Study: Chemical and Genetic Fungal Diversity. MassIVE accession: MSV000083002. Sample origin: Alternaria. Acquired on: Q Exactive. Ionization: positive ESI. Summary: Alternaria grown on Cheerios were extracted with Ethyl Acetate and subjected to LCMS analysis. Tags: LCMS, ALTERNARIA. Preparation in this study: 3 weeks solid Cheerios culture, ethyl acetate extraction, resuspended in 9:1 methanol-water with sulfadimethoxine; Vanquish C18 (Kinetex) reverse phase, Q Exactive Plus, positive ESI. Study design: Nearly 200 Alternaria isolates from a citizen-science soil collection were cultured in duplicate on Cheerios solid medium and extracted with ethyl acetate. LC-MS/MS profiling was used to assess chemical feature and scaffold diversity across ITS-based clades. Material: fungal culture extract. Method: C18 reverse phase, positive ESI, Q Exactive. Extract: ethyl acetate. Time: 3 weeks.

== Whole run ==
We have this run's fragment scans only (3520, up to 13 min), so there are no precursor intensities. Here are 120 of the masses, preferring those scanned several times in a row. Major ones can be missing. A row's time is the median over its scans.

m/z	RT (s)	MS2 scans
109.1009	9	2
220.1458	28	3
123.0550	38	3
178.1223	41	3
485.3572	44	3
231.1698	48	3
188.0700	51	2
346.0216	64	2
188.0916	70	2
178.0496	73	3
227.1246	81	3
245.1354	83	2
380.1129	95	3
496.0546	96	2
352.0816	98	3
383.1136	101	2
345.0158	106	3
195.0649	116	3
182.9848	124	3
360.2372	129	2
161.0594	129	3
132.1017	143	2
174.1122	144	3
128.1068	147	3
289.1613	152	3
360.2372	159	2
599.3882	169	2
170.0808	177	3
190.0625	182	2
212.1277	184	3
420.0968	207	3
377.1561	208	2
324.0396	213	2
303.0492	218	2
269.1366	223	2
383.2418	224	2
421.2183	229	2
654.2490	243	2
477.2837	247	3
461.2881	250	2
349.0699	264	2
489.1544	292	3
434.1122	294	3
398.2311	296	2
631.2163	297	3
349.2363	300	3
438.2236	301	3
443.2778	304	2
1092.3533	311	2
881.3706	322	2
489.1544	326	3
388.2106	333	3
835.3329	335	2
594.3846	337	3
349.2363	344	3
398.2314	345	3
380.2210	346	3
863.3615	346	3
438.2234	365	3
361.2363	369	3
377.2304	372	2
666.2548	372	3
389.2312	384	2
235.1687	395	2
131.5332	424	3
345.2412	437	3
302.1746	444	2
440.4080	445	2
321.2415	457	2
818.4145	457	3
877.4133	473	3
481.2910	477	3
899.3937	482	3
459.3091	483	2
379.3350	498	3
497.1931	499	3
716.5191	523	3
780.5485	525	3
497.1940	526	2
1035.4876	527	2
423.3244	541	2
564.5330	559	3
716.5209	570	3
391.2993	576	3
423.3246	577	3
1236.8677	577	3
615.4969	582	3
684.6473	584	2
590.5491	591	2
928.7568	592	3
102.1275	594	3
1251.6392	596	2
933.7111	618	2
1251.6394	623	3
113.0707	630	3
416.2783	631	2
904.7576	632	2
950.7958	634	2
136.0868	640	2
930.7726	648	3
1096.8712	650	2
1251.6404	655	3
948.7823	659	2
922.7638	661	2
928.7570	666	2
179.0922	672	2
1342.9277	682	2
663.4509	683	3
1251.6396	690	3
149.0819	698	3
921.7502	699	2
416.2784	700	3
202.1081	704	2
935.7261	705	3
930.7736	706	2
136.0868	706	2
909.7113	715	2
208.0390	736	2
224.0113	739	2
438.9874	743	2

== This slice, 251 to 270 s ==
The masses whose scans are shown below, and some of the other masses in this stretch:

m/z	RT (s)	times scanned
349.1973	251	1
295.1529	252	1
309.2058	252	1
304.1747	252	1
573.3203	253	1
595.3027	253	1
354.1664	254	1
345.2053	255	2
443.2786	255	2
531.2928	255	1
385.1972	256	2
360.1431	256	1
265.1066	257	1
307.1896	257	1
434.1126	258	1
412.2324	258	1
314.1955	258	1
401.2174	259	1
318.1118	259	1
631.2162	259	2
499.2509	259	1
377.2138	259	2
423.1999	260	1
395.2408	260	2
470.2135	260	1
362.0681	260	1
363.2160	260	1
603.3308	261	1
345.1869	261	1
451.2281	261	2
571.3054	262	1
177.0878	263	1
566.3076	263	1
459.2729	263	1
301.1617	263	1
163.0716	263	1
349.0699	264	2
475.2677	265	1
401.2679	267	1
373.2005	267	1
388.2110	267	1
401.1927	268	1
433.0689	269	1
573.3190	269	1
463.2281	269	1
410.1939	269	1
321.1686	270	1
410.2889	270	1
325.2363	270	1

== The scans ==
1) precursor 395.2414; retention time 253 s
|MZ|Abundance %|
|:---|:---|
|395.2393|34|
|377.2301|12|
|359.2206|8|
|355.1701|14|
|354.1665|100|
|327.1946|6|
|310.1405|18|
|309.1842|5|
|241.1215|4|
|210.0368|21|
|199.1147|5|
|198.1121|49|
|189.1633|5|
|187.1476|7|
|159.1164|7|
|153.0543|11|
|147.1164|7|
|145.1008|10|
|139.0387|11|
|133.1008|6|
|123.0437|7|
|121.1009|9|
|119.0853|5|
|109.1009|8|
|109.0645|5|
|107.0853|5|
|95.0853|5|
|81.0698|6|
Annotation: Ion formula C22H35O6+; adduct and structure open. This scan alone may not settle the call. Some main peaks are unassigned, so the spectrum may be mixed.

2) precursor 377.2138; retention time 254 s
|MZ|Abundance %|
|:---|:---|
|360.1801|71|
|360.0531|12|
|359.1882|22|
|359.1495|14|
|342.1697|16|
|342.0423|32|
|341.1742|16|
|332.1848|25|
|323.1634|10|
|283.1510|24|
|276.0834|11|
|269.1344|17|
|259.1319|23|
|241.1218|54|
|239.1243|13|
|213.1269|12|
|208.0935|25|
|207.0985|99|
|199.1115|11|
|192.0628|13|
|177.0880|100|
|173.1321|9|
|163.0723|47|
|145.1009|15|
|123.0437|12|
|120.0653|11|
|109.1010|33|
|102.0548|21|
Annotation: [M+H]+ of C14H28N6O6, probably COCN(CO)c1nc(N(COC)COC)nc(N(COC)COC)n1. Confidence 0.82.
Chance of each structure for C14H28N6O6 [M+H]+:
COCN(CO)c1nc(N(COC)COC)nc(N(COC)COC)n1 (0.82)
not listed (0.18)
Peak formulas, by exact mass:
102.0548: C4H8NO2+
109.1010: C8H13+
120.0653: C4H10NO3+
123.0437: C7H7O2+
163.0723: C6H7N6+
177.0880: C7H9N6+
207.0985: C8H11N6O+
283.1510: C11H19N6O3+

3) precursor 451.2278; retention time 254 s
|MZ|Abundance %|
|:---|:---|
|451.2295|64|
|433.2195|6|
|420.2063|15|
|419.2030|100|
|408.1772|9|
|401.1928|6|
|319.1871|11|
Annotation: Likely formula C22H36O8 ([M+Na]+, ion C22H36NaO8+). Confidence 0.98.
Peak formulas, by exact mass:
319.1871: C17H28NaO4+
419.2030: C21H32NaO7+
433.2195: C22H34NaO7+
451.2295: C22H36NaO8+ (precursor)

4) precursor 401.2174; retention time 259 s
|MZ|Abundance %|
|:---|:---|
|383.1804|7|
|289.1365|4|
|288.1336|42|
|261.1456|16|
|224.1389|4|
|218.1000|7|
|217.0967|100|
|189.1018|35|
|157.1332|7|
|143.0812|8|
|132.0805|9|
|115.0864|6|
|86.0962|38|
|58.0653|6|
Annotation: [M+H]+ of C21H28N4O4; a weak lead is CC(C)CC1NC(=O)C(C)NC(=O)CNC(=O)C(=Cc2ccccc2)N(C)C1=O or something close to it. Confidence 0.51. Class: Carboxylic acids and derivatives.
Chance of each structure for C21H28N4O4 [M+H]+:
CC(C)CC1NC(=O)C(C)NC(=O)CNC(=O)C(=Cc2ccccc2)N(C)C1=O (0.22)
CCC(C)C1NC(=O)C(C)NC(=O)CNC(=O)C(=Cc2ccccc2)N(C)C1=O (in silico) (0.03)
not listed (0.75)
Peak formulas, by exact mass:
58.0653: C3H8N+
86.0962: C5H12N+
115.0864: C5H11N2O+
132.0805: C9H10N+
143.0812: C6H11N2O2+
157.1332: C8H17N2O+
189.1018: C11H13N2O+
217.0967: C12H13N2O2+
224.1389: C11H18N3O2+
261.1456: C14H19N3O2+•
288.1336: C15H18N3O3+

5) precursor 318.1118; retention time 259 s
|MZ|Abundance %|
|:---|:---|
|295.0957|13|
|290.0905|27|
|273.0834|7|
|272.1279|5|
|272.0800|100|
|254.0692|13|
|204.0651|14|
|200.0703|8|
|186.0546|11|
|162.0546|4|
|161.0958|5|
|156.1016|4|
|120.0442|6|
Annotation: Likely metal adduct ion. Confidence 0.56.

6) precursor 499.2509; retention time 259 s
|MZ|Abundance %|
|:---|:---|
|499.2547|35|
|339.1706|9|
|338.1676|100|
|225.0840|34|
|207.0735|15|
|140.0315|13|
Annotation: Tentative composition C24H36N4NaO6+. Confidence 0.54.
Peak formulas, by exact mass:
140.0315: C4H7NNaO3+
207.0735: C8H12N2NaO3+
225.0840: C8H14N2NaO4+
338.1676: C14H25N3NaO5+
499.2547: C24H36N4NaO6+ (precursor)

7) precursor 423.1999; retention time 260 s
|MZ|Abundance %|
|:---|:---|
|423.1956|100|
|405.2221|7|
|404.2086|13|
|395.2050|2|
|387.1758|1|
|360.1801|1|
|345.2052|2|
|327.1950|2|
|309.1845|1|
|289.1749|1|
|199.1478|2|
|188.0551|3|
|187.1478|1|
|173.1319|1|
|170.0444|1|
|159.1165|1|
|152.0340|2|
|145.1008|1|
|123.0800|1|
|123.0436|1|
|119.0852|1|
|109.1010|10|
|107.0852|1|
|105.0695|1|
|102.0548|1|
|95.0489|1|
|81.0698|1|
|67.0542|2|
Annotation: Comes out with scan 4, and together they fit one molecule, C21H28N4O4, as [M+H]+ there and [M+Na]+ here. Without that clue: Losses from the precursor: CO to 395.2050. By mass alone: 173.1319 C13H17+, 170.0444 C7H8NO4+, 159.1165 C12H15+, 145.1008 C11H13+, 123.0800 C8H11O+, 123.0436 C7H7O2+, 119.0852 C9H11+, 109.1010 C8H13+, 107.0852 C8H11+, 105.0695 C8H9+, 102.0548 C4H8NO2+, 95.0489 C6H7O+, 81.0698 C6H9+, 67.0542 C5H7+.

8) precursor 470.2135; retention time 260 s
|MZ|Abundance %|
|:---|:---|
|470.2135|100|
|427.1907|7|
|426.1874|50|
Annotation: Likely formula C24H33NO7 ([M+Na]+, ion C24H33NNaO7+). Confidence 0.80.
Peak formulas, by exact mass:
426.1874: C22H29NNaO6+
470.2135: C24H33NNaO7+ (precursor)

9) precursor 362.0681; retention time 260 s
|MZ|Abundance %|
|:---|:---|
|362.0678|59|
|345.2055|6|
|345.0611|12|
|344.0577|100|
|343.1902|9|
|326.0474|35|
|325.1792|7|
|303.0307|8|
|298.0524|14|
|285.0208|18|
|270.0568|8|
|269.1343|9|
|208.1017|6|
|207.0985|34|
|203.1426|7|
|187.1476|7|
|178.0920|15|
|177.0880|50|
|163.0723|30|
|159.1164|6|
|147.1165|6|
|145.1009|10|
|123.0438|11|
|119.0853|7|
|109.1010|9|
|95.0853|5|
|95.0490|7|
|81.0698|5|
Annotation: Likely iron adduct ion: FeC16H20NO5+. Confidence 0.55.

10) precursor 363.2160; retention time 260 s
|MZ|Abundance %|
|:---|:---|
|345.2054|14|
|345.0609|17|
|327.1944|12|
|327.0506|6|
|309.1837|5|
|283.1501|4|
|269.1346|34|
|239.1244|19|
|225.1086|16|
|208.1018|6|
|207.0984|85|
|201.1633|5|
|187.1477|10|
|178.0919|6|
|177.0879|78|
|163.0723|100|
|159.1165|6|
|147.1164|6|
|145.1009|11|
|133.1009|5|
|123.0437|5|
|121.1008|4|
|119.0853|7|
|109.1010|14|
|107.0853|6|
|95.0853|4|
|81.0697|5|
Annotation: Tentative composition C21H31O5+. Some main peaks are unassigned, so the spectrum may be mixed.

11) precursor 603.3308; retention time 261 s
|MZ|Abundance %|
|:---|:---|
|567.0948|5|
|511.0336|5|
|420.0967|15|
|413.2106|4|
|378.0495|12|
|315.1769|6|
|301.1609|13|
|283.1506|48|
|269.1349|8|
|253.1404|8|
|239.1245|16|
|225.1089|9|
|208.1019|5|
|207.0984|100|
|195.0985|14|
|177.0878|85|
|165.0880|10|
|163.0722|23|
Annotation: Unassigned.

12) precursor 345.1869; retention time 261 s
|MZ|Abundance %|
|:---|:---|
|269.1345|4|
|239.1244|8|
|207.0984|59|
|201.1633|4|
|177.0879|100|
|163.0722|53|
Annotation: Tentative composition C13H25N6O5+. This ion alone may not settle the call. Confidence 0.78.
Peak formulas, by exact mass:
163.0722: C6H7N6+
177.0879: C7H9N6+
239.1244: C9H15N6O2+
269.1345: C10H17N6O3+

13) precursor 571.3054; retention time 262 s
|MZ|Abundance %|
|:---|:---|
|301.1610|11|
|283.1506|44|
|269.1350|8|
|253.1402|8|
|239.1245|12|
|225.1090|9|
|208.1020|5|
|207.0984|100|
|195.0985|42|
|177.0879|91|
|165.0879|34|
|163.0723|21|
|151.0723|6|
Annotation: Ranked ion formulas (unconfirmed): C27H48NaO11+ 0.15.

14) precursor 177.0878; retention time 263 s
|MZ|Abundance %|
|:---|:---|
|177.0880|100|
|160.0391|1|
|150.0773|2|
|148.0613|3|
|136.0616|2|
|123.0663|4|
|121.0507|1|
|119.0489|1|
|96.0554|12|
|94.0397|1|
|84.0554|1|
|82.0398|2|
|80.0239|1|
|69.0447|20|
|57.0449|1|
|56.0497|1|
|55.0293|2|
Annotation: Likely formula C7H8N6 ([M+H]+, ion C7H9N6+). Confidence 0.75.
Peak formulas, by exact mass:
55.0293: C2H3N2+
56.0497: C3H6N+
57.0449: C2H5N2+
69.0447: C3H5N2+
80.0239: C3H2N3+
82.0398: C3H4N3+
84.0554: C3H6N3+
94.0397: C4H4N3+
96.0554: C4H6N3+
121.0507: C5H5N4+
123.0663: C5H7N4+
136.0616: C5H6N5+
148.0613: C6H6N5+
150.0773: C6H8N5+
177.0880: C7H9N6+ (precursor)

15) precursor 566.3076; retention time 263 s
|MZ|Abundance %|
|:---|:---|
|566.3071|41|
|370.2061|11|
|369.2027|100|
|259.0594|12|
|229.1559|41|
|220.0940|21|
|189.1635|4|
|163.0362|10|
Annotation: Ranked ion formulas (unconfirmed): C31H45NNaO7+ 0.22.

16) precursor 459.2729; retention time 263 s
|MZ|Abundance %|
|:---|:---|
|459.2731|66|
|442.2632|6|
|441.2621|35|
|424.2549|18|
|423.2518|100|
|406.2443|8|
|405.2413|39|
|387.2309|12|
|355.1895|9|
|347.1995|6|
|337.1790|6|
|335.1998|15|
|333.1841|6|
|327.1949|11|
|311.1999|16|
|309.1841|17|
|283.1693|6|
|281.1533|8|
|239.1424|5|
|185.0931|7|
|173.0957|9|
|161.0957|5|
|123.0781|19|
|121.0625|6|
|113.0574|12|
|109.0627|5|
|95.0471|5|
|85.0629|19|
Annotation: Likely formula C27H38O6 ([M+H]+, ion C27H39O6+). Confidence 0.72. Class: Steroids and steroid derivatives.
Peak formulas, by exact mass:
161.0957: C11H13O+
173.0957: C12H13O+
239.1424: C17H19O+
281.1533: C19H21O2+
283.1693: C19H23O2+
309.1841: C21H25O2+
311.1999: C21H27O2+
327.1949: C21H27O3+
347.1995: C24H27O2+
355.1895: C22H27O4+
387.2309: C27H31O2+
405.2413: C27H33O3+
423.2518: C27H35O4+
441.2621: C27H37O5+
459.2731: C27H39O6+ (precursor)

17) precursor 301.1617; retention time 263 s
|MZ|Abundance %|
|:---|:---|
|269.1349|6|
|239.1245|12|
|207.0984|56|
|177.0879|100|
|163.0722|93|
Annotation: Likely formula C11H20N6O4 ([M+H]+, ion C11H21N6O4+). Confidence 0.90.
Chance of each structure:
COCNc1nc(N(CO)COC)nc(N(CO)COC)n1 as [M+H-H2O]+ (0.18)
COCNc1nc(NC(C)=O)nc(N(COC)COC)n1 as [M+H]+ (0.07)
COCN(CO)c1nc(NCO)nc(N(COC)COC)n1 as [M+H-H2O]+ (0.06)
COCNc1nc(N(C)COC)nc(N(C=O)COC)n1 as [M+H]+ (0.04)
not listed (0.65)
Peak formulas, by exact mass:
163.0722: C6H7N6+
207.0984: C8H11N6O+
239.1245: C9H15N6O2+
269.1349: C10H17N6O3+

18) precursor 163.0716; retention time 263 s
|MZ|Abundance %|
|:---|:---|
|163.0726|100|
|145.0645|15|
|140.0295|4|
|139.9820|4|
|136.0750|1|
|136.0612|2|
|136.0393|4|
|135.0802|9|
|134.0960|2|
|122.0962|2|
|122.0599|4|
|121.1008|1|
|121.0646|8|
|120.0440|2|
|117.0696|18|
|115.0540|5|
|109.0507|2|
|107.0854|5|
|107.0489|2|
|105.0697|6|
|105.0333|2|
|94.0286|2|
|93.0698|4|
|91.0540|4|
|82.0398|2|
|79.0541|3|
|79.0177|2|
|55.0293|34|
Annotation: By mass alone: 109.0507 C4H5N4+, 107.0854 C8H11+, 93.0698 C7H9+, 82.0398 C3H4N3+, 79.0541 C6H7+, 55.0293 C2H3N2+.

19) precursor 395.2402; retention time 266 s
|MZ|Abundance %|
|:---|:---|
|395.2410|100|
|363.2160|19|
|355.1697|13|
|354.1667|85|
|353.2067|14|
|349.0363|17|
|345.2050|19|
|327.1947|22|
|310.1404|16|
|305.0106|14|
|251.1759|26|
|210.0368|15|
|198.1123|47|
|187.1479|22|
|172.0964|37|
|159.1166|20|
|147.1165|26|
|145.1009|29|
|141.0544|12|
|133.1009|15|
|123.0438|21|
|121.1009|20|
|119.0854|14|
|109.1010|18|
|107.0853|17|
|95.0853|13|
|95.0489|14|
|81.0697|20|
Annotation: Tentative composition C22H35O6+. This scan alone may not settle the call. Confidence 0.78.
Peak formulas, by exact mass:
81.0697: C6H9+
95.0489: C6H7O+
95.0853: C7H11+
107.0853: C8H11+
109.1010: C8H13+
119.0854: C9H11+
121.1009: C9H13+
123.0438: C7H7O2+
133.1009: C10H13+
141.0544: C7H9O3+
145.1009: C11H13+
147.1165: C11H15+
159.1166: C12H15+
187.1479: C14H19+
310.1404: C16H22O6+•
327.1947: C21H27O3+
345.2050: C21H29O4+
363.2160: C21H31O5+
395.2410: C22H35O6+ (precursor)

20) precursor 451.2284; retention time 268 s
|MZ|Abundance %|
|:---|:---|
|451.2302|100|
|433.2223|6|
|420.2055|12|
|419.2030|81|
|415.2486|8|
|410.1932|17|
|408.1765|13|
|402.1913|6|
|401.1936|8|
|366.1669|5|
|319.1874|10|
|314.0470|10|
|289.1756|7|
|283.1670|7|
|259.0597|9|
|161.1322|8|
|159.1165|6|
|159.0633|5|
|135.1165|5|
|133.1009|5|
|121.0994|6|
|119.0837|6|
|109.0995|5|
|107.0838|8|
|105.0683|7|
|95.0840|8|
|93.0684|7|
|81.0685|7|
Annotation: Tentative composition C22H36NaO8+. Confidence 0.83.
Peak formulas, by exact mass:
133.1009: C10H13+
135.1165: C10H15+
159.0633: C5H12NaO4+
159.1165: C12H15+
161.1322: C12H17+
283.1670: C17H24NaO2+
319.1874: C17H28NaO4+
419.2030: C21H32NaO7+
451.2302: C22H36NaO8+ (precursor)

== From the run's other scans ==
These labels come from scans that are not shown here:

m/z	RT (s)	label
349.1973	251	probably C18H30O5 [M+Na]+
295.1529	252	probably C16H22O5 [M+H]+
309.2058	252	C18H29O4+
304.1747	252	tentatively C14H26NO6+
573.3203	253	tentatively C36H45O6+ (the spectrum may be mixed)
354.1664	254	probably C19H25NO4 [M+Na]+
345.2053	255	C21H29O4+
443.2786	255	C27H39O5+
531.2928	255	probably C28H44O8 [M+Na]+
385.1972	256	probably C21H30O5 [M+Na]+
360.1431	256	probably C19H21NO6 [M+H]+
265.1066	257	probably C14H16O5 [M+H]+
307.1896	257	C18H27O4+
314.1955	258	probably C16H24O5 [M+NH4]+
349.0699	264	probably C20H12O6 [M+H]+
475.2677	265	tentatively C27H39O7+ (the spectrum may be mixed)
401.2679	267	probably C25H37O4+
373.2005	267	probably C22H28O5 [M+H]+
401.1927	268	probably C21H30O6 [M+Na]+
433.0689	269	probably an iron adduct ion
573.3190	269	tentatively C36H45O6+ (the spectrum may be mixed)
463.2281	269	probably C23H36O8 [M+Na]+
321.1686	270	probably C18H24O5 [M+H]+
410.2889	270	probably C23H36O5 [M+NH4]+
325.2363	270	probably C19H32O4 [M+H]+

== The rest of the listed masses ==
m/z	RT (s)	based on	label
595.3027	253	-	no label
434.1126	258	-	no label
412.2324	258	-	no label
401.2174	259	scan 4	tentatively CC(C)CC1NC(=O)C(C)NC(=O)CNC(=O)C(=Cc2ccccc2)N(C)C1=O or an isomer, C21H28N4O4 [M+H]+
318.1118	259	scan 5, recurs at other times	probably a metal adduct ion (perhaps background, or a peak's tail)
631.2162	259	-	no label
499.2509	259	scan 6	tentatively C24H36N4NaO6+
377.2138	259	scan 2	likely COCN(CO)c1nc(N(COC)COC)nc(N(COC)COC)n1, C14H28N6O6 [M+H]+, usually a lab contaminant
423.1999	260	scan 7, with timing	probably [M+Na]+ of the molecule that gives 401.2174 (C21H28N4O4)
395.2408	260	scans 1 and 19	probably C22H35O6+ (the spectrum may be mixed)
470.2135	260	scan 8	probably C24H33NO7 [M+Na]+
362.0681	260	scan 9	probably an iron adduct ion
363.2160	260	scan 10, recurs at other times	tentatively C21H31O5+ (the spectrum may be mixed) (perhaps background, or a peak's tail)
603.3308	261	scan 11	no label
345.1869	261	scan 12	tentatively C13H25N6O5+
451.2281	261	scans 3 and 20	probably C22H36O8 [M+Na]+
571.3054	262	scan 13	no label
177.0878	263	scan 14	probably C7H8N6 [M+H]+
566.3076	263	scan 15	no label
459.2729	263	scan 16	probably C27H38O6 [M+H]+
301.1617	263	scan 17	probably C11H20N6O4 [M+H]+
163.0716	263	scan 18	no label
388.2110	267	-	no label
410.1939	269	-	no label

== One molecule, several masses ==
- At 259 s, 2 masses probably come from one molecule, tentatively CC(C)CC1NC(=O)C(C)NC(=O)CNC(=O)C(=Cc2ccccc2)N(C)C1=O or an isomer (C21H28N4O4): 401.2174 [M+H]+ and 423.1999 [M+Na]+.